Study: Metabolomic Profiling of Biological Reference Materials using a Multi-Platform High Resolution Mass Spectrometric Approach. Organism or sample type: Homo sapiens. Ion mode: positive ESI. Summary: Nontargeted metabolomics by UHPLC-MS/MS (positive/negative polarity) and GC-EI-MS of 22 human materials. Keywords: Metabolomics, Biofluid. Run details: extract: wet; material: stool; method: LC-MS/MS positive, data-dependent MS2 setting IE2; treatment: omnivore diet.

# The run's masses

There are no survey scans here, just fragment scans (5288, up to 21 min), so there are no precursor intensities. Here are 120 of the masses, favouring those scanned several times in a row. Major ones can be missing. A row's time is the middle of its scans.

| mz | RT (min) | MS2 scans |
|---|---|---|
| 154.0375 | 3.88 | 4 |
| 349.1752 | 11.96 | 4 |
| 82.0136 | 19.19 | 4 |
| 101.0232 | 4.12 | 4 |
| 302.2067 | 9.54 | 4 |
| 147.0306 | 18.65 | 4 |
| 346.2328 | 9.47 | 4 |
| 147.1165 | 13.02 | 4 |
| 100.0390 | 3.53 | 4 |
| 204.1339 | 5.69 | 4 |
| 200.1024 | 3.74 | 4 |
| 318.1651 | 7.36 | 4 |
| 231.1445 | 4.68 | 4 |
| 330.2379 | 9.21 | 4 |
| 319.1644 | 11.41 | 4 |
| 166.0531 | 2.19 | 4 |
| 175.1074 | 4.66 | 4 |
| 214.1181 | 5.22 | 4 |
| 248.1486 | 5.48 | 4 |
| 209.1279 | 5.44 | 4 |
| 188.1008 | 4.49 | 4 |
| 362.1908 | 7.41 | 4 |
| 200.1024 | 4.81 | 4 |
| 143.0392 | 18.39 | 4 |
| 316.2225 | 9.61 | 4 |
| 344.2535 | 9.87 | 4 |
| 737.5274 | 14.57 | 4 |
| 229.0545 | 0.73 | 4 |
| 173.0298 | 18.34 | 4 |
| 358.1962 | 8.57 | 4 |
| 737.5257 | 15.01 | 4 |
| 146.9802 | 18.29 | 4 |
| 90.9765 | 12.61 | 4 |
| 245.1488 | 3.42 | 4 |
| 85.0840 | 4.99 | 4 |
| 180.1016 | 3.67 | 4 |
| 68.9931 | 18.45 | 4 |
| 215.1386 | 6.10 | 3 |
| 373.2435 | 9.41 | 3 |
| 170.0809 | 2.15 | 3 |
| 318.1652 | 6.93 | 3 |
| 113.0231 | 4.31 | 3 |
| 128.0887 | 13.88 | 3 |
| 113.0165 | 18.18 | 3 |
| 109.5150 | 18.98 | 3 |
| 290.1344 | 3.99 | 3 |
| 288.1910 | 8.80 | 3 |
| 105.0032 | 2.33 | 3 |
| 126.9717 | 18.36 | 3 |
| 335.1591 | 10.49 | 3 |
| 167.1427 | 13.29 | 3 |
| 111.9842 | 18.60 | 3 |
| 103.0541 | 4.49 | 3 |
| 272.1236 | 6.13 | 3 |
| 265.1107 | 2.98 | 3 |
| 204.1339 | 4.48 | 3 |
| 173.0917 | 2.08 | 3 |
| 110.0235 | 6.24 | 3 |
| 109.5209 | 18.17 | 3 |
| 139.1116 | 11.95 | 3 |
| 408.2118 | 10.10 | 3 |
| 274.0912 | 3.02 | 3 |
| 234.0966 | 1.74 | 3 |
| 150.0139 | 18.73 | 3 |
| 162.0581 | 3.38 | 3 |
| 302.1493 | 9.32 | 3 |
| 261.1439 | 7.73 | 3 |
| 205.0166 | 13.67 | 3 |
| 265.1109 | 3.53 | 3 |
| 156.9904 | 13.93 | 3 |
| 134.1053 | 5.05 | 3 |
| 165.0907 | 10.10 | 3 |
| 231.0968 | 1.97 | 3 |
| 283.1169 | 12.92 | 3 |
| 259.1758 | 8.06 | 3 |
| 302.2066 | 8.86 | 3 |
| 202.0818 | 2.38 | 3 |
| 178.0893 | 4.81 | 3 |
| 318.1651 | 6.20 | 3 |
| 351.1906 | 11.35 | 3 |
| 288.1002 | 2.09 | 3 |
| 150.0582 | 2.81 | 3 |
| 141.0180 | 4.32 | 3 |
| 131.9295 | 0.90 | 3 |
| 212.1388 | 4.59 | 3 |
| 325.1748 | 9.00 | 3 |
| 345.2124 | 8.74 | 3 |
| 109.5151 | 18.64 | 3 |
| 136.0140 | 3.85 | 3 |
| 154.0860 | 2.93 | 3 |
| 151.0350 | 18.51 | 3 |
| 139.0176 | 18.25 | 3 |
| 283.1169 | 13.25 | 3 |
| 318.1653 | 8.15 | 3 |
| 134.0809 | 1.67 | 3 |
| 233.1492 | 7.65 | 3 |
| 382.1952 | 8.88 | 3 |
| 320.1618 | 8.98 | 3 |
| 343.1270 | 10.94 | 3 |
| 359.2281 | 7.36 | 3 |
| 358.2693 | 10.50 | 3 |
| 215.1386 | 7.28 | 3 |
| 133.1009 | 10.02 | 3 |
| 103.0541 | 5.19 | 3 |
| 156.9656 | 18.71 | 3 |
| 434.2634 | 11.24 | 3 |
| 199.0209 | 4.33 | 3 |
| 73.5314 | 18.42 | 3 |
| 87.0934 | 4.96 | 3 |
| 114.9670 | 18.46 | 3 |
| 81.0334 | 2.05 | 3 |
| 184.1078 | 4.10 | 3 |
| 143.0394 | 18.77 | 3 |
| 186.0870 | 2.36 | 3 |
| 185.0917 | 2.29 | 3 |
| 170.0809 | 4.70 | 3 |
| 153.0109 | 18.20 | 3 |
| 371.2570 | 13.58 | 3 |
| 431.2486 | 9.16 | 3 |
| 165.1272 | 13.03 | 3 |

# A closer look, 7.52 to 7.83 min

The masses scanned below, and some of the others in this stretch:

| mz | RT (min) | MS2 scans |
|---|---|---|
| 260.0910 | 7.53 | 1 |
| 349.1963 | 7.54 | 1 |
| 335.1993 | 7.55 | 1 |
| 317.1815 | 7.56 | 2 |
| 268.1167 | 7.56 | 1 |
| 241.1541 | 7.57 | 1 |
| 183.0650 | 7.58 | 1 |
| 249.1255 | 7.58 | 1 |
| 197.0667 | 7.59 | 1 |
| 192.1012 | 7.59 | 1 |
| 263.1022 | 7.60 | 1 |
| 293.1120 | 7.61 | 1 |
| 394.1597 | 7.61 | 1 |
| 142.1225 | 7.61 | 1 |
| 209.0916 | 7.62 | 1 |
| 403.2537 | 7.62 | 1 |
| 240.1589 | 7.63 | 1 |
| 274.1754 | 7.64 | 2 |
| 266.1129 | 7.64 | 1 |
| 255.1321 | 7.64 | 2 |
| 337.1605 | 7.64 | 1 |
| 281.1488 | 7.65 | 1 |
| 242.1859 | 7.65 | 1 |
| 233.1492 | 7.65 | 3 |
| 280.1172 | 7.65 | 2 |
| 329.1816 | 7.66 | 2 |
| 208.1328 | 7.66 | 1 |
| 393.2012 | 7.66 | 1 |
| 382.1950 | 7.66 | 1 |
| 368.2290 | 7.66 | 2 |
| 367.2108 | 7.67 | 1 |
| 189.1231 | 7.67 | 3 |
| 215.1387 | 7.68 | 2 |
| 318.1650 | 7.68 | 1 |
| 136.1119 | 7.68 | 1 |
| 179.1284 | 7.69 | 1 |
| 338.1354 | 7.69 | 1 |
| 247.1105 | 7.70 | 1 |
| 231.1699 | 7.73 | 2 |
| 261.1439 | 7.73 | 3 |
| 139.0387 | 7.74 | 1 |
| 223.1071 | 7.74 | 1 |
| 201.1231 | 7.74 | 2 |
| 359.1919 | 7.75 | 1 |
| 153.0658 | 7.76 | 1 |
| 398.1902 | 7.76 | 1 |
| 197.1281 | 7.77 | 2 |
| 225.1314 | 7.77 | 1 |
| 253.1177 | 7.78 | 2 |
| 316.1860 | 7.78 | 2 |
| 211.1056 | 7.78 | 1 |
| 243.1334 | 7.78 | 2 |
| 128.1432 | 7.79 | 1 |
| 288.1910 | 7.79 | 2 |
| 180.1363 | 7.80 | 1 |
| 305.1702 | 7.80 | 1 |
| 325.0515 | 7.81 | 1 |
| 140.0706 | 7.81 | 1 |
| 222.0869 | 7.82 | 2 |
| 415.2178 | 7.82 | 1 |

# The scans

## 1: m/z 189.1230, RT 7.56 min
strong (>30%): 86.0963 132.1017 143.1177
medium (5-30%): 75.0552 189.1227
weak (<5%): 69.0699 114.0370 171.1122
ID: Likely formula C8H16N2O3 ([M+H]+, ion C8H17N2O3+).
Assigned peaks:
- 189.1227 = C8H17N2O3+ (precursor)
- 143.1177 = C7H15N2O+ (CH2O2 lost)
- 132.1017 = C6H14NO2+ (C2H3NO lost)
- 86.0963 = C5H12N+ (C3H5NO3 lost)
- 75.0552 = C2H7N2O+ (C6H10O2 lost)
Possible structures for C8H16N2O3 [M+H]+ (probability):
- 15% Gly-Ile, CCC(C)C(NC(=O)CN)C(=O)O
- 12% Gly-Leu, CC(C)CC(NC(=O)CN)C(=O)O
- 73% something else

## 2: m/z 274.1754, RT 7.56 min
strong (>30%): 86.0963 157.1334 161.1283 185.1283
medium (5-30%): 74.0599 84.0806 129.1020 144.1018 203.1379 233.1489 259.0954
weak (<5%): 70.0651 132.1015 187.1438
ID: Likely formula C12H23N3O4 ([M+H]+, ion C12H24N3O4+).
Assigned peaks:
- 233.1489 = C10H21N2O4+ (C2H3N lost)
- 203.1379 = C9H19N2O3+ (C3H5NO lost)
- 185.1283 = C9H17N2O2+ (C3H7NO2 lost)
- 161.1283 = C7H17N2O2+ (C5H7NO2 lost)
- 157.1334 = C8H17N2O+ (C4H7NO3 lost)
- 144.1018 = C7H14NO2+ (C5H10N2O2 lost)
- 129.1020 = C6H13N2O+ (C6H11NO3 lost)
- 86.0963 = C5H12N+ (C7H12N2O4 lost)
- 84.0806 = C5H10N+ (C7H14N2O4 lost)
- 74.0599 = C3H8NO+
Possible structures for C12H23N3O4 [M+H]+ (probability):
- 13% Ile-Ala-Ala, CCC(C)C(N)C(=O)NC(C)C(=O)NC(C)C(=O)O
- 7% Leu-Ala-Ala, CC(C)CC(N)C(=O)NC(C)C(=O)NC(C)C(=O)O
- 5% Ala-Ile-Ala, CCC(C)C(NC(=O)C(C)N)C(=O)NC(C)C(=O)O
- 3% Ala-Leu-Ala, CC(C)CC(NC(=O)C(C)N)C(=O)NC(C)C(=O)O
- 72% something else

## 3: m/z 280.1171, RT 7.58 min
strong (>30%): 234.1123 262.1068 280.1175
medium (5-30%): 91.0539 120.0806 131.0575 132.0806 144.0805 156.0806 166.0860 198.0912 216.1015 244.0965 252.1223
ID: Ion formula C14H18NO5+; adduct and structure open.
Assigned peaks:
- 280.1175 = C14H18NO5+ (precursor)
- 262.1068 = C14H16NO4+ (H2O lost)
- 252.1223 = C13H18NO4+ (CO lost)
- 244.0965 = C14H14NO3+ (2 H2O lost)
- 234.1123 = C13H16NO3+ (CH2O2 lost)
- 216.1015 = C13H14NO2+ (CH2O2 + H2O lost)
- 198.0912 = C13H12NO+
- 166.0860 = C9H12NO2+ (C5H6O3 lost)
- 156.0806 = C11H10N+ (C3H8O5 lost)
- 144.0805 = C10H10N+ (C4H8O5 lost)
- 132.0806 = C9H10N+ (C5H8O5 lost)
- 120.0806 = C8H10N+ (C6H8O5 lost)
- 91.0539 = C7H7+ (C7H11NO5 lost)
Possible structures for C14H19NO6 [M+H-H2O]+ (probability):
- 27% O=C(O)C(Cc1ccccc1)NCC(=O)C(O)C(O)CO
- 11% O=C(O)C(Cc1ccccc1)NCC1(O)OCC(O)C1O
- 62% something else

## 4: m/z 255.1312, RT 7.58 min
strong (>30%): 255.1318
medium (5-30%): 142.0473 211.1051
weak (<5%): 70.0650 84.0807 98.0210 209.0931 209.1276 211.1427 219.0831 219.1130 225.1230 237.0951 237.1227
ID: Likely formula C10H20N2O4 ([M+Na]+, ion C10H20N2NaO4+).
Assigned peaks:
- 255.1318 = C10H20N2NaO4+ (precursor)
- 211.1051 = C8H16N2NaO3+ (C2H4O lost)
- 142.0473 = C4H9NNaO3+ (C6H11NO lost)
- 98.0210 = C2H5NNaO2+ (C8H15NO2 lost)
- 84.0807 = C5H10N+ (C5H10NNaO4 lost)
- 70.0650 = C4H8N+ (C6H12NNaO4 lost)
Possible structures for C10H20N2O4 [M+Na]+ (probability):
- 14% Thr-Ile, CCC(C)C(NC(=O)C(N)C(C)O)C(=O)O
- 7% Threonylleucine, CC(C)CC(NC(=O)C(N)C(C)O)C(=O)O
- 79% something else

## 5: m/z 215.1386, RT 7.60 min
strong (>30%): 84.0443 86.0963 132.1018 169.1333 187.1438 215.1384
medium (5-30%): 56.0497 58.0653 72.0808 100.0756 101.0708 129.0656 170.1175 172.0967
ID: Ion formula C10H19N2O3+; adduct and structure open. May be an in-source fragment.
Assigned peaks:
- 215.1384 = C10H19N2O3+ (precursor)
- 187.1438 = C9H19N2O2+ (CO lost)
- 172.0967 = C8H14NO3+ (C2H5N lost)
- 170.1175 = C9H16NO2+ (CH3NO lost)
- 169.1333 = C9H17N2O+ (CH2O2 lost)
- 132.1018 = C6H14NO2+ (C4H5NO lost)
- 129.0656 = C5H9N2O2+ (C5H10O lost)
- 101.0708 = C4H9N2O+ (C6H10O2 lost)
- 100.0756 = C5H10NO+ (C5H9NO2 lost)
- 86.0963 = C5H12N+ (C5H7NO3 lost)
- 84.0443 = C4H6NO+ (C6H13NO2 lost)
- 72.0808 = C4H10N+ (C6H9NO3 lost)
- 58.0653 = C3H8N+ (C7H11NO3 lost)
- 56.0497 = C3H6N+ (C7H13NO3 lost)

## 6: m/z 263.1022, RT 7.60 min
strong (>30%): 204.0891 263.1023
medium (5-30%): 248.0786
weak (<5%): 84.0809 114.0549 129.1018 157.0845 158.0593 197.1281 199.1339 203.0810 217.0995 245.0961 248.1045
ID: Likely formula C13H14N2O4 ([M+H]+, ion C13H15N2O4+).
Assigned peaks:
- 263.1023 = C13H15N2O4+ (precursor)
- 248.0786 = C12H12N2O4+•
- 204.0891 = C11H12N2O2+•

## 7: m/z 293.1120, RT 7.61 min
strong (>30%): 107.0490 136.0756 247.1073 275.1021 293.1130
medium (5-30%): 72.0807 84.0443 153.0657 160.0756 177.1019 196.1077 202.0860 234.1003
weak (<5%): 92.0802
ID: Likely formula C14H16N2O5 ([M+H]+, ion C14H17N2O5+). Likely class: Carboxylic acids and derivatives.
Assigned peaks:
- 293.1130 = C14H17N2O5+ (precursor)
- 275.1021 = C14H15N2O4+ (H2O lost)
- 247.1073 = C13H15N2O3+ (CH2O2 lost)
- 202.0860 = C12H12NO2+ (C2H5NO3 lost)
- 177.1019 = C10H13N2O+ (C4H4O4 lost)
- 160.0756 = C10H10NO+ (C4H7NO4 lost)
- 153.0657 = C7H9N2O2+ (C7H8O3 lost)
- 136.0756 = C8H10NO+ (C6H7NO4 lost)
- 107.0490 = C7H7O+ (C7H10N2O4 lost)
- 84.0443 = C4H6NO+
- 72.0807 = C4H10N+
Possible structures (probability):
- 16% O=C(O)CCC1NC(=O)C(Cc2ccc(O)cc2)NC1=O as [M+H]+ (in silico)
- 5% alpha-Glutamyl-Tyrosine, NC(CCC(=O)O)C(=O)NC(Cc1ccc(O)cc1)C(=O)O as [M+H-H2O]+
- 79% something else

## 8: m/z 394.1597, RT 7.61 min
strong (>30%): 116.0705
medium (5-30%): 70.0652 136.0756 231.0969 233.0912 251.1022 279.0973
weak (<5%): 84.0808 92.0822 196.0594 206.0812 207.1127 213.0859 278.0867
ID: [M+H]+ of C18H23N3O7; a weak lead is Tyr-Asp-Pro, NC(Cc1ccc(O)cc1)C(=O)NC(CC(=O)O)C(=O)N1CCCC1C(=O)O or something close to it.
Assigned peaks:
- 279.0973 = C13H15N2O5+ (C5H9NO2 lost)
- 251.1022 = C12H15N2O4+ (C6H9NO3 lost)
- 233.0912 = C12H13N2O3+ (C6H11NO4 lost)
- 231.0969 = C9H15N2O5+ (C9H9NO2 lost)
- 136.0756 = C8H10NO+
- 116.0705 = C5H10NO2+
- 70.0652 = C4H8N+

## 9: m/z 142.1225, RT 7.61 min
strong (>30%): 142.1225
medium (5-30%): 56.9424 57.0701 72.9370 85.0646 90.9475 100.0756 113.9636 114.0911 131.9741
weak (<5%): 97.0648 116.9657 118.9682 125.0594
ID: Ion formula C8H16NO+; adduct and structure open. Another ion of the same compound would help confirm this.

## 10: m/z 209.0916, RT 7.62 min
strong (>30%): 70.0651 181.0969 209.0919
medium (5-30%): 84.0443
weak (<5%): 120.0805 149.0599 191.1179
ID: Ion formula C10H13N2O3+; adduct and structure open.
Assigned peaks:
- 209.0919 = C10H13N2O3+ (precursor)
- 181.0969 = C9H13N2O2+ (CO lost)
- 84.0443 = C4H6NO+ (C6H7NO2 lost)
- 70.0651 = C4H8N+ (C6H5NO3 lost)
Possible structures (probability):
- 21% 1,7-diazatricyclo[7.3.0.03,7]dodecane-2,6,8-trione, O=C1C2CCC(=O)N2C(=O)C2CCCN12 as [M+H]+
- 10% Cyclo(Pro-Glu), O=C(O)CCC1NC(=O)C2CCCN2C1=O as [M+H-H2O]+
- 6% PyroGlu-Pro, O=C1CCC(C(=O)N2CCCC2C(=O)O)N1 as [M+H-H2O]+
- 63% something else

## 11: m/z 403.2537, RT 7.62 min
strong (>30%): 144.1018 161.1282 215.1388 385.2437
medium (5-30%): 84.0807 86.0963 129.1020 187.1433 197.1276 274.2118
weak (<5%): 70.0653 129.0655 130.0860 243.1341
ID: Likely formula C18H34N4O6 ([M+H]+, ion C18H35N4O6+).
Assigned peaks:
- 385.2437 = C18H33N4O5+ (H2O lost)
- 274.2118 = C13H28N3O3+ (C5H7NO3 lost)
- 215.1388 = C10H19N2O3+ (C8H16N2O3 lost)
- 197.1276 = C10H17N2O2+
- 187.1433 = C9H19N2O2+
- 161.1282 = C7H17N2O2+
- 144.1018 = C7H14NO2+
- 129.1020 = C6H13N2O+
- 86.0963 = C5H12N+
- 84.0807 = C5H10N+
Possible structures for C18H34N4O6 [M+H]+ (probability):
- 16% CCC(C)C(NC(=O)C(N)CCC(=O)O)C(=O)NC(CCCCN)C(=O)OC (in silico)
- 3% COC(=O)C(CCCCN)NC(=O)C(CC(C)C)NC(=O)C(N)CCC(=O)O (in silico)
- 81% something else

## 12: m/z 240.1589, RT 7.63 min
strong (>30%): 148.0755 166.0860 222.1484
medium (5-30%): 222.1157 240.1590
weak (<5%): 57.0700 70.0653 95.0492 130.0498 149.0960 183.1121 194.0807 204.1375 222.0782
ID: Level 2: Salbutamol | C13H21NO3 | [M+H]+ | CC(C)(C)NCC(O)c1ccc(O)c(CO)c1 A positional isomer or stereoisomer could give the same spectrum.
Assigned peaks:
- 240.1590 = C13H22NO3+ (precursor)
- 222.1484 = C13H20NO2+ (H2O lost)
- 204.1375 = C13H18NO+ (2 H2O lost)
- 166.0860 = C9H12NO2+ (C4H10O lost)
- 57.0700 = C4H9+ (C9H13NO3 lost)

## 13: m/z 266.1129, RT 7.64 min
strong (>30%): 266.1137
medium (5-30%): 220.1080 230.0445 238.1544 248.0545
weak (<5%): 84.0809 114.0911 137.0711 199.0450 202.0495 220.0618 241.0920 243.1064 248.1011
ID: Tentative composition C12H16N3O4+. Likely class: Carboxylic acids and derivatives.
Assigned peaks:
- 266.1137 = C12H16N3O4+ (precursor)
- 220.1080 = C11H14N3O2+ (CH2O2 lost)
- 202.0495 = C11H8NO3+
- 137.0711 = C7H9N2O+ (C5H7NO3 lost)
- 114.0911 = C6H12NO+ (C6H4N2O3 lost)
- 84.0809 = C5H10N+ (C7H6N2O4 lost)

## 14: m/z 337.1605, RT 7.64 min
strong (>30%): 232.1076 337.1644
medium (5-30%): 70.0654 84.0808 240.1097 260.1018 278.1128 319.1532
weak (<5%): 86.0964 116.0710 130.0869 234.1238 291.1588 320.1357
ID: Low-mass fragments fit 86.0964 C5H12N+, 84.0808 C5H10N+, 70.0654 C4H8N+. Possible markers: 84.0808 (lysine or pipecolate immonium), 70.0654 (proline immonium).

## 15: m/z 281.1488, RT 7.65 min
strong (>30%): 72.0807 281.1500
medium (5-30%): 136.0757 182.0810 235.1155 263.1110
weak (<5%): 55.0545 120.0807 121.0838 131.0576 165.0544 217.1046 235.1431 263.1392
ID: Formula C14H20N2O4, ion [M+H]+. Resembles Val-Tyr (CC(C)C(N)C(=O)NC(Cc1ccc(O)cc1)C(=O)O) but not peak for peak; possibly an isomer.
Assigned peaks:
- 281.1500 = C14H21N2O4+ (precursor)
- 235.1431 = C13H19N2O2+ (CH2O2 lost)
- 182.0810 = C9H12NO3+ (C5H9NO lost)
- 165.0544 = C9H9O3+ (C5H12N2O lost)
- 136.0757 = C8H10NO+ (C6H11NO3 lost)
- 72.0807 = C4H10N+
- 55.0545 = C4H7+

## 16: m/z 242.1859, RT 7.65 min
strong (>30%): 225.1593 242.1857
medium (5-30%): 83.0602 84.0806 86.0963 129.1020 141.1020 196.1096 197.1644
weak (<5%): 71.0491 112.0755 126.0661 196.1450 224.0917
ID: Likely formula C12H23N3O2 ([M+H]+, ion C12H24N3O2+).
Assigned peaks:
- 242.1857 = C12H24N3O2+ (precursor)
- 225.1593 = C12H21N2O2+ (NH3 lost)
- 197.1644 = C11H21N2O+ (CH3NO lost)
- 196.1450 = C10H18N3O+ (C2H6O lost)
- 141.1020 = C7H13N2O+ (C5H11NO lost)
- 129.1020 = C6H13N2O+ (C6H11NO lost)
- 126.0661 = C5H8N3O+ (C7H16O lost)
- 86.0963 = C5H12N+ (C7H12N2O2 lost)
- 84.0806 = C5H10N+ (C7H14N2O2 lost)
- 83.0602 = C4H7N2+ (C8H17NO2 lost)
Possible structures for C12H23N3O2 [M+H]+ (probability):
- 40% 3-(4-aminobutyl)-6-(2-methylpropyl)piperazine-2,5-dione, CC(C)CC1NC(=O)C(CCCCN)NC1=O
- 10% 3-(4-aminobutyl)-6-[(2S)-butan-2-yl]piperazine-2,5-dione, CCC(C)C1NC(=O)C(CCCCN)NC1=O (in silico)
- 50% something else

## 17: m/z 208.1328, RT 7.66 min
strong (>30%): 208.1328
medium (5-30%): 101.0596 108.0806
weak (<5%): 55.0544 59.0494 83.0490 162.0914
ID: Ion formula C12H18NO2+; adduct and structure open.
Assigned peaks:
- 208.1328 = C12H18NO2+ (precursor)
- 108.0806 = C7H10N+ (C5H8O2 lost)
- 101.0596 = C5H9O2+ (C7H9N lost)
- 83.0490 = C5H7O+ (C7H11NO lost)
- 55.0544 = C4H7+ (C8H11NO2 lost)

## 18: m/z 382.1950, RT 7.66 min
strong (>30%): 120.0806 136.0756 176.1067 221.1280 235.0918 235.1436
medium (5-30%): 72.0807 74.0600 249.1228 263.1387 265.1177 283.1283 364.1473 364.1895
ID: Likely formula C18H27N3O6 ([M+H]+, ion C18H28N3O6+).
Assigned peaks:
- 283.1283 = C13H19N2O5+ (C5H9NO lost)
- 265.1177 = C13H17N2O4+ (C5H11NO2 lost)
- 263.1387 = C14H19N2O3+ (C4H9NO3 lost)
- 249.1228 = C13H17N2O3+ (C5H11NO3 lost)
- 235.1436 = C13H19N2O2+ (C5H9NO4 lost)
- 235.0918 = C8H15N2O6+ (C10H13N lost)
- 221.1280 = C12H17N2O2+ (C6H11NO4 lost)
- 176.1067 = C11H14NO+
- 136.0756 = C8H10NO+
- 120.0806 = C8H10N+
- 74.0600 = C3H8NO+
- 72.0807 = C4H10N+

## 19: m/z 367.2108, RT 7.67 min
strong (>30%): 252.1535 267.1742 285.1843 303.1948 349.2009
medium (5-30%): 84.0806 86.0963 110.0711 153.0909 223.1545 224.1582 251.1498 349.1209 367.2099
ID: Likely formula C20H30O6 ([M+H]+, ion C20H31O6+). Likely class: Prenol lipids.
Assigned peaks:
- 367.2099 = C20H31O6+ (precursor)
- 349.2009 = C20H29O5+ (H2O lost)
- 303.1948 = C19H27O3+ (CH2O2 + H2O lost)
- 285.1843 = C19H25O2+
- 267.1742 = C19H23O+
- 223.1545 = C10H23O5+ (C10H8O lost)
- 153.0909 = C9H13O2+
Possible structures for C20H30O6 [M+H]+ (probability):
- 18% CC1(C(=O)O)CCCC2(C)C1CCC13CC(CCC12O)C(O)(CO)C3=O
- 10% C=C1C(=O)OC2(C)CCC1CC(O)C1(C)CCC(O1)C(C)(O)CCC2=O
- 7% CC1(C(=O)O)CCCC2(C)C1CCC13CC(CC(O)C12)C(O)(CO)C3=O
- 65% something else

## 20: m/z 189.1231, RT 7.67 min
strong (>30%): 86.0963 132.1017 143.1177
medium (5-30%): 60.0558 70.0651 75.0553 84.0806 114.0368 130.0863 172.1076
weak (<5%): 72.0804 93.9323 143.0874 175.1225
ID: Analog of Gly-Val (CC(C)C(N=C(O)CN)C(=O)O); mass difference +14.0157, +CH2. (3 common, 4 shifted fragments) So [M+H]+ of C8H16N2O3. Reads as one more CH2 (methylated form or homolog). The formula is firmer than the structure.
Assigned peaks:
- 143.1177 = C7H15N2O+ (CH2O2 lost)
- 132.1017 = C6H14NO2+ (C2H3NO lost)
- 130.0863 = C6H12NO2+ (C2H5NO lost)
- 86.0963 = C5H12N+ (C3H5NO3 lost)
- 84.0806 = C5H10N+ (C3H7NO3 lost)
- 72.0804 = C4H10N+ (C4H7NO3 lost)
- 70.0651 = C4H8N+ (C4H9NO3 lost)

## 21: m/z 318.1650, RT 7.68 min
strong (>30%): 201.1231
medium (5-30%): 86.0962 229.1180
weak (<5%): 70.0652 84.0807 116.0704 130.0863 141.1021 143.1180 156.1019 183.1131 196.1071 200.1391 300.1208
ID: Likely formula C13H23N3O6 ([M+H]+, ion C13H24N3O6+).
Assigned peaks:
- 229.1180 = C10H17N2O4+ (C3H7NO2 lost)
- 201.1231 = C9H17N2O3+ (C4H7NO3 lost)
- 86.0962 = C5H12N+
Possible structures for C13H23N3O6 [M+H]+ (probability):
- 12% Asp-Ile-Ala, CCC(C)C(NC(=O)C(N)CC(=O)O)C(=O)NC(C)C(=O)O
- 11% Asp-Leu-Ala, CC(C)CC(NC(=O)C(N)CC(=O)O)C(=O)NC(C)C(=O)O
- 77% something else

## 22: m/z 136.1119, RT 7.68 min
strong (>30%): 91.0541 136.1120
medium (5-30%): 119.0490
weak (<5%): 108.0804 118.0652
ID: Ion formula C9H14N+; adduct and structure open.
Assigned peaks:
- 136.1120 = C9H14N+ (precursor)
- 91.0541 = C7H7+ (C2H7N lost)

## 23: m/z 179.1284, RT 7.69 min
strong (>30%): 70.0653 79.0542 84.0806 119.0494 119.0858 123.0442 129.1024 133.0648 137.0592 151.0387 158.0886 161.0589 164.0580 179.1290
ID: Low-mass fragments fit 84.0806 C5H10N+, 70.0653 C4H8N+. Possible markers: 84.0806 (lysine or pipecolate immonium), 70.0653 (proline immonium).

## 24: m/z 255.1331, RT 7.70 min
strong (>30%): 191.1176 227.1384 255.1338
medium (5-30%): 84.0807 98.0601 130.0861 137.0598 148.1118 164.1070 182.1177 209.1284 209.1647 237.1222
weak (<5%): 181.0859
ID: Ion formula C12H19N2O4+; adduct and structure open.
Assigned peaks:
- 255.1338 = C12H19N2O4+ (precursor)
- 237.1222 = C12H17N2O3+ (H2O lost)
- 227.1384 = C11H19N2O3+ (CO lost)
- 209.1284 = C11H17N2O2+ (CH2O2 lost)
- 191.1176 = C11H15N2O+ (CH2O2 + H2O lost)
- 182.1177 = C10H16NO2+ (C2H3NO2 lost)
- 181.0859 = C10H13O3+ (C2H6N2O lost)
- 164.1070 = C10H14NO+ (C2H5NO3 lost)
- 148.1118 = C10H14N+ (C2H5NO4 lost)
- 137.0598 = C8H9O2+ (C4H10N2O2 lost)
- 130.0861 = C6H12NO2+ (C6H7NO2 lost)
- 98.0601 = C5H8NO+ (C7H11NO3 lost)
- 84.0807 = C5H10N+ (C7H9NO4 lost)

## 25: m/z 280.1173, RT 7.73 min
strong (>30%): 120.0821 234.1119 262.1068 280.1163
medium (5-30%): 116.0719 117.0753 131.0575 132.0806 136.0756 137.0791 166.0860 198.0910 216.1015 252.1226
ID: Ion formula C14H18NO5+; adduct and structure open. Likely class: Carboxylic acids and derivatives.
Assigned peaks:
- 280.1163 = C14H18NO5+ (precursor)
- 262.1068 = C14H16NO4+ (H2O lost)
- 252.1226 = C13H18NO4+ (CO lost)
- 234.1119 = C13H16NO3+ (CH2O2 lost)
- 216.1015 = C13H14NO2+ (CH2O2 + H2O lost)
- 198.0910 = C13H12NO+
- 166.0860 = C9H12NO2+ (C5H6O3 lost)
- 136.0756 = C8H10NO+ (C6H8O4 lost)
- 132.0806 = C9H10N+ (C5H8O5 lost)
Possible structures for C14H19NO6 [M+H-H2O]+ (probability):
- 27% O=C(O)C(Cc1ccccc1)NCC(=O)C(O)C(O)CO
- 11% O=C(O)C(Cc1ccccc1)NCC1(O)OCC(O)C1O
- 62% something else

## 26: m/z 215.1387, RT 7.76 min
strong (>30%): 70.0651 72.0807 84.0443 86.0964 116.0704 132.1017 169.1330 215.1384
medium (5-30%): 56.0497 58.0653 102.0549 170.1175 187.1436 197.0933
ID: Ion formula C10H19N2O3+; adduct and structure open.
Assigned peaks:
- 215.1384 = C10H19N2O3+ (precursor)
- 187.1436 = C9H19N2O2+ (CO lost)
- 170.1175 = C9H16NO2+ (CH3NO lost)
- 169.1330 = C9H17N2O+ (CH2O2 lost)
- 132.1017 = C6H14NO2+ (C4H5NO lost)
- 116.0704 = C5H10NO2+ (C5H9NO lost)
- 102.0549 = C4H8NO2+ (C6H11NO lost)
- 86.0964 = C5H12N+ (C5H7NO3 lost)
- 84.0443 = C4H6NO+ (C6H13NO2 lost)
- 72.0807 = C4H10N+ (C6H9NO3 lost)
- 70.0651 = C4H8N+ (C6H11NO3 lost)
- 58.0653 = C3H8N+ (C7H11NO3 lost)
- 56.0497 = C3H6N+ (C7H13NO3 lost)

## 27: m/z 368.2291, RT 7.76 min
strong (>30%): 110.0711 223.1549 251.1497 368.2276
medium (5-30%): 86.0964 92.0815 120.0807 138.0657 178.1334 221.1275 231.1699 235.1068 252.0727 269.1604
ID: [M+H]+ of C17H29N5O4; a weak lead is CC(C)CC(NC(=O)C(N)Cc1cnc[nH]1)C(=O)NC(C(=O)O)C(C)C or something close to it.
Assigned peaks:
- 368.2276 = C17H30N5O4+ (precursor)
- 269.1604 = C12H21N4O3+ (C5H9NO lost)
- 251.1497 = C12H19N4O2+ (C5H11NO2 lost)
- 235.1068 = C12H15N2O3+ (C5H15N3O lost)
- 231.1699 = C11H23N2O3+ (C6H7N3O lost)
- 223.1549 = C11H19N4O+ (C6H11NO3 lost)
- 221.1275 = C12H17N2O2+ (C5H13N3O2 lost)
- 178.1334 = C10H16N3+ (C7H14N2O4 lost)
- 138.0657 = C6H8N3O+
- 120.0807 = C8H10N+
- 110.0711 = C5H8N3+
- 86.0964 = C5H12N+

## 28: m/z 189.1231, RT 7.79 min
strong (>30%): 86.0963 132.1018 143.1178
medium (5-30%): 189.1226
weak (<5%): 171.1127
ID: Likely formula C8H16N2O3 ([M+H]+, ion C8H17N2O3+). Likely class: Carboxylic acids and derivatives.
Assigned peaks:
- 189.1226 = C8H17N2O3+ (precursor)
- 143.1178 = C7H15N2O+ (CH2O2 lost)
- 132.1018 = C6H14NO2+ (C2H3NO lost)
- 86.0963 = C5H12N+ (C3H5NO3 lost)
Possible structures for C8H16N2O3 [M+H]+ (probability):
- 15% Gly-Ile, CCC(C)C(NC(=O)CN)C(=O)O
- 12% Gly-Leu, CC(C)CC(NC(=O)CN)C(=O)O
- 73% something else

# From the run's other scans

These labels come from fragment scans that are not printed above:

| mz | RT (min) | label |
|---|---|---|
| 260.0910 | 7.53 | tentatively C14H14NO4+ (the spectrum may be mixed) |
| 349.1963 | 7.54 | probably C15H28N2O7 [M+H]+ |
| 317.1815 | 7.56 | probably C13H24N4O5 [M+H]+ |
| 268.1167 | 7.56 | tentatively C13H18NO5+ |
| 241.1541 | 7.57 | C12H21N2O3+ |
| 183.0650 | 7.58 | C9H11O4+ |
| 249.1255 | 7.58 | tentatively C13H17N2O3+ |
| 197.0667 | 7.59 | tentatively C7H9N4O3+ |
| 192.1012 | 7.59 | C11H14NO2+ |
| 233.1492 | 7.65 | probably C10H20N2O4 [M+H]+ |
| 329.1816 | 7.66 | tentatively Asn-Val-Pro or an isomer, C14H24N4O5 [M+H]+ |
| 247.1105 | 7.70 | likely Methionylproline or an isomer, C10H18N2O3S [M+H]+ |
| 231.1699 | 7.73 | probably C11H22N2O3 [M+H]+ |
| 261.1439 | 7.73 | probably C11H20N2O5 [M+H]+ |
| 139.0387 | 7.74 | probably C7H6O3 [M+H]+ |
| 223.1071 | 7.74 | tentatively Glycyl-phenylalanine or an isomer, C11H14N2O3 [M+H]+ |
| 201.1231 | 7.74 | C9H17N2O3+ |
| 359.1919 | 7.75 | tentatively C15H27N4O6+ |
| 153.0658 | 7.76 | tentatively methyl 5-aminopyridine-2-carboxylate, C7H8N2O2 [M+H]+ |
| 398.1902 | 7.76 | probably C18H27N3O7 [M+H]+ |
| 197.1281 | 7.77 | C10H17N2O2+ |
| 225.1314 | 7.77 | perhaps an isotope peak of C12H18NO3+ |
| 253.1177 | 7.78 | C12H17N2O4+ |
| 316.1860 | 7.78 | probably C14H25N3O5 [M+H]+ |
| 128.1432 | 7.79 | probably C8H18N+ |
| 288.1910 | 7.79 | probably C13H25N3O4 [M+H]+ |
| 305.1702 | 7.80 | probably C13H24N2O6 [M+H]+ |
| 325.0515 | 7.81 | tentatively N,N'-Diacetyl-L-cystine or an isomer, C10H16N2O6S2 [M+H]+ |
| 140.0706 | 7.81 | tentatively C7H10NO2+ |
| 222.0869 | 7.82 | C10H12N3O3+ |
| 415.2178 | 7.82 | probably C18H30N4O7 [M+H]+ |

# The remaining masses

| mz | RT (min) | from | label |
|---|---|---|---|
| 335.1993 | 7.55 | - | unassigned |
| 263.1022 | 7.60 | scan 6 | probably C13H14N2O4 [M+H]+ |
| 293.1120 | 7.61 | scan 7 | probably C14H16N2O5 [M+H]+ |
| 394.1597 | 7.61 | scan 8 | tentatively Tyr-Asp-Pro or an isomer, C18H23N3O7 [M+H]+ |
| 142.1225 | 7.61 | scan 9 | probably C8H16NO+ |
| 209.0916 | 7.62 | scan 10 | C10H13N2O3+ |
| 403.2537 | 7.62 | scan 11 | probably C18H34N4O6 [M+H]+ |
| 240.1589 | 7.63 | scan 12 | putatively Salbutamol, C13H21NO3 [M+H]+ |
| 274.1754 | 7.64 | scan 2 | probably C12H23N3O4 [M+H]+ |
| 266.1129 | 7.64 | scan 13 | tentatively C12H16N3O4+ |
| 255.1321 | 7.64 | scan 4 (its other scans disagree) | probably C10H20N2O4 [M+Na]+ |
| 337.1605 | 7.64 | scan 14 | unassigned |
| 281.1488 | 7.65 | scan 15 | tentatively Val-Tyr or an isomer, C14H20N2O4 [M+H]+ |
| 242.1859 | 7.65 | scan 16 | probably C12H23N3O2 [M+H]+ |
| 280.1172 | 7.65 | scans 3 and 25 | C14H18NO5+ |
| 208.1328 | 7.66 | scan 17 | C12H18NO2+ |
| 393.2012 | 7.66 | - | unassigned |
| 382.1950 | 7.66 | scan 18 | probably C18H27N3O6 [M+H]+ |
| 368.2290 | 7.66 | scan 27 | tentatively CC(C)CC(NC(=O)C(N)Cc1cnc[nH]1)C(=O)NC(C(=O)O)C(C)C or an isomer, C17H29N5O4 [M+H]+ |
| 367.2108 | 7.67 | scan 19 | probably C20H30O6 [M+H]+ |
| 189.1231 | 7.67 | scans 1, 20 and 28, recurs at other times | probably C8H16N2O3 [M+H]+ (perhaps background, or a peak's tail) |
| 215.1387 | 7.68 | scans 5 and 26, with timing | probably [M+H-H2O]+ of the molecule that gives 233.1492 (C10H20N2O4) |
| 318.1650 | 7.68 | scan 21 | probably C13H23N3O6 [M+H]+ |
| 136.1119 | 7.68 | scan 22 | C9H14N+ |
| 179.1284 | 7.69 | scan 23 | unassigned |
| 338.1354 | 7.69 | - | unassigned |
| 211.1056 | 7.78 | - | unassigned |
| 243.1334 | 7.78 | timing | probably [M+H-H2O]+ of the molecule that gives 261.1439 (C11H20N2O5) |
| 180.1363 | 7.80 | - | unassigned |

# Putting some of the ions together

- At 7.65 min, 2 masses probably come from one molecule, C10H20N2O4: 233.1492 [M+H]+ and 215.1387 [M+H-H2O]+.
- At 7.73 min, 2 masses probably come from one molecule, C11H20N2O5: 261.1439 [M+H]+ and 243.1334 [M+H-H2O]+.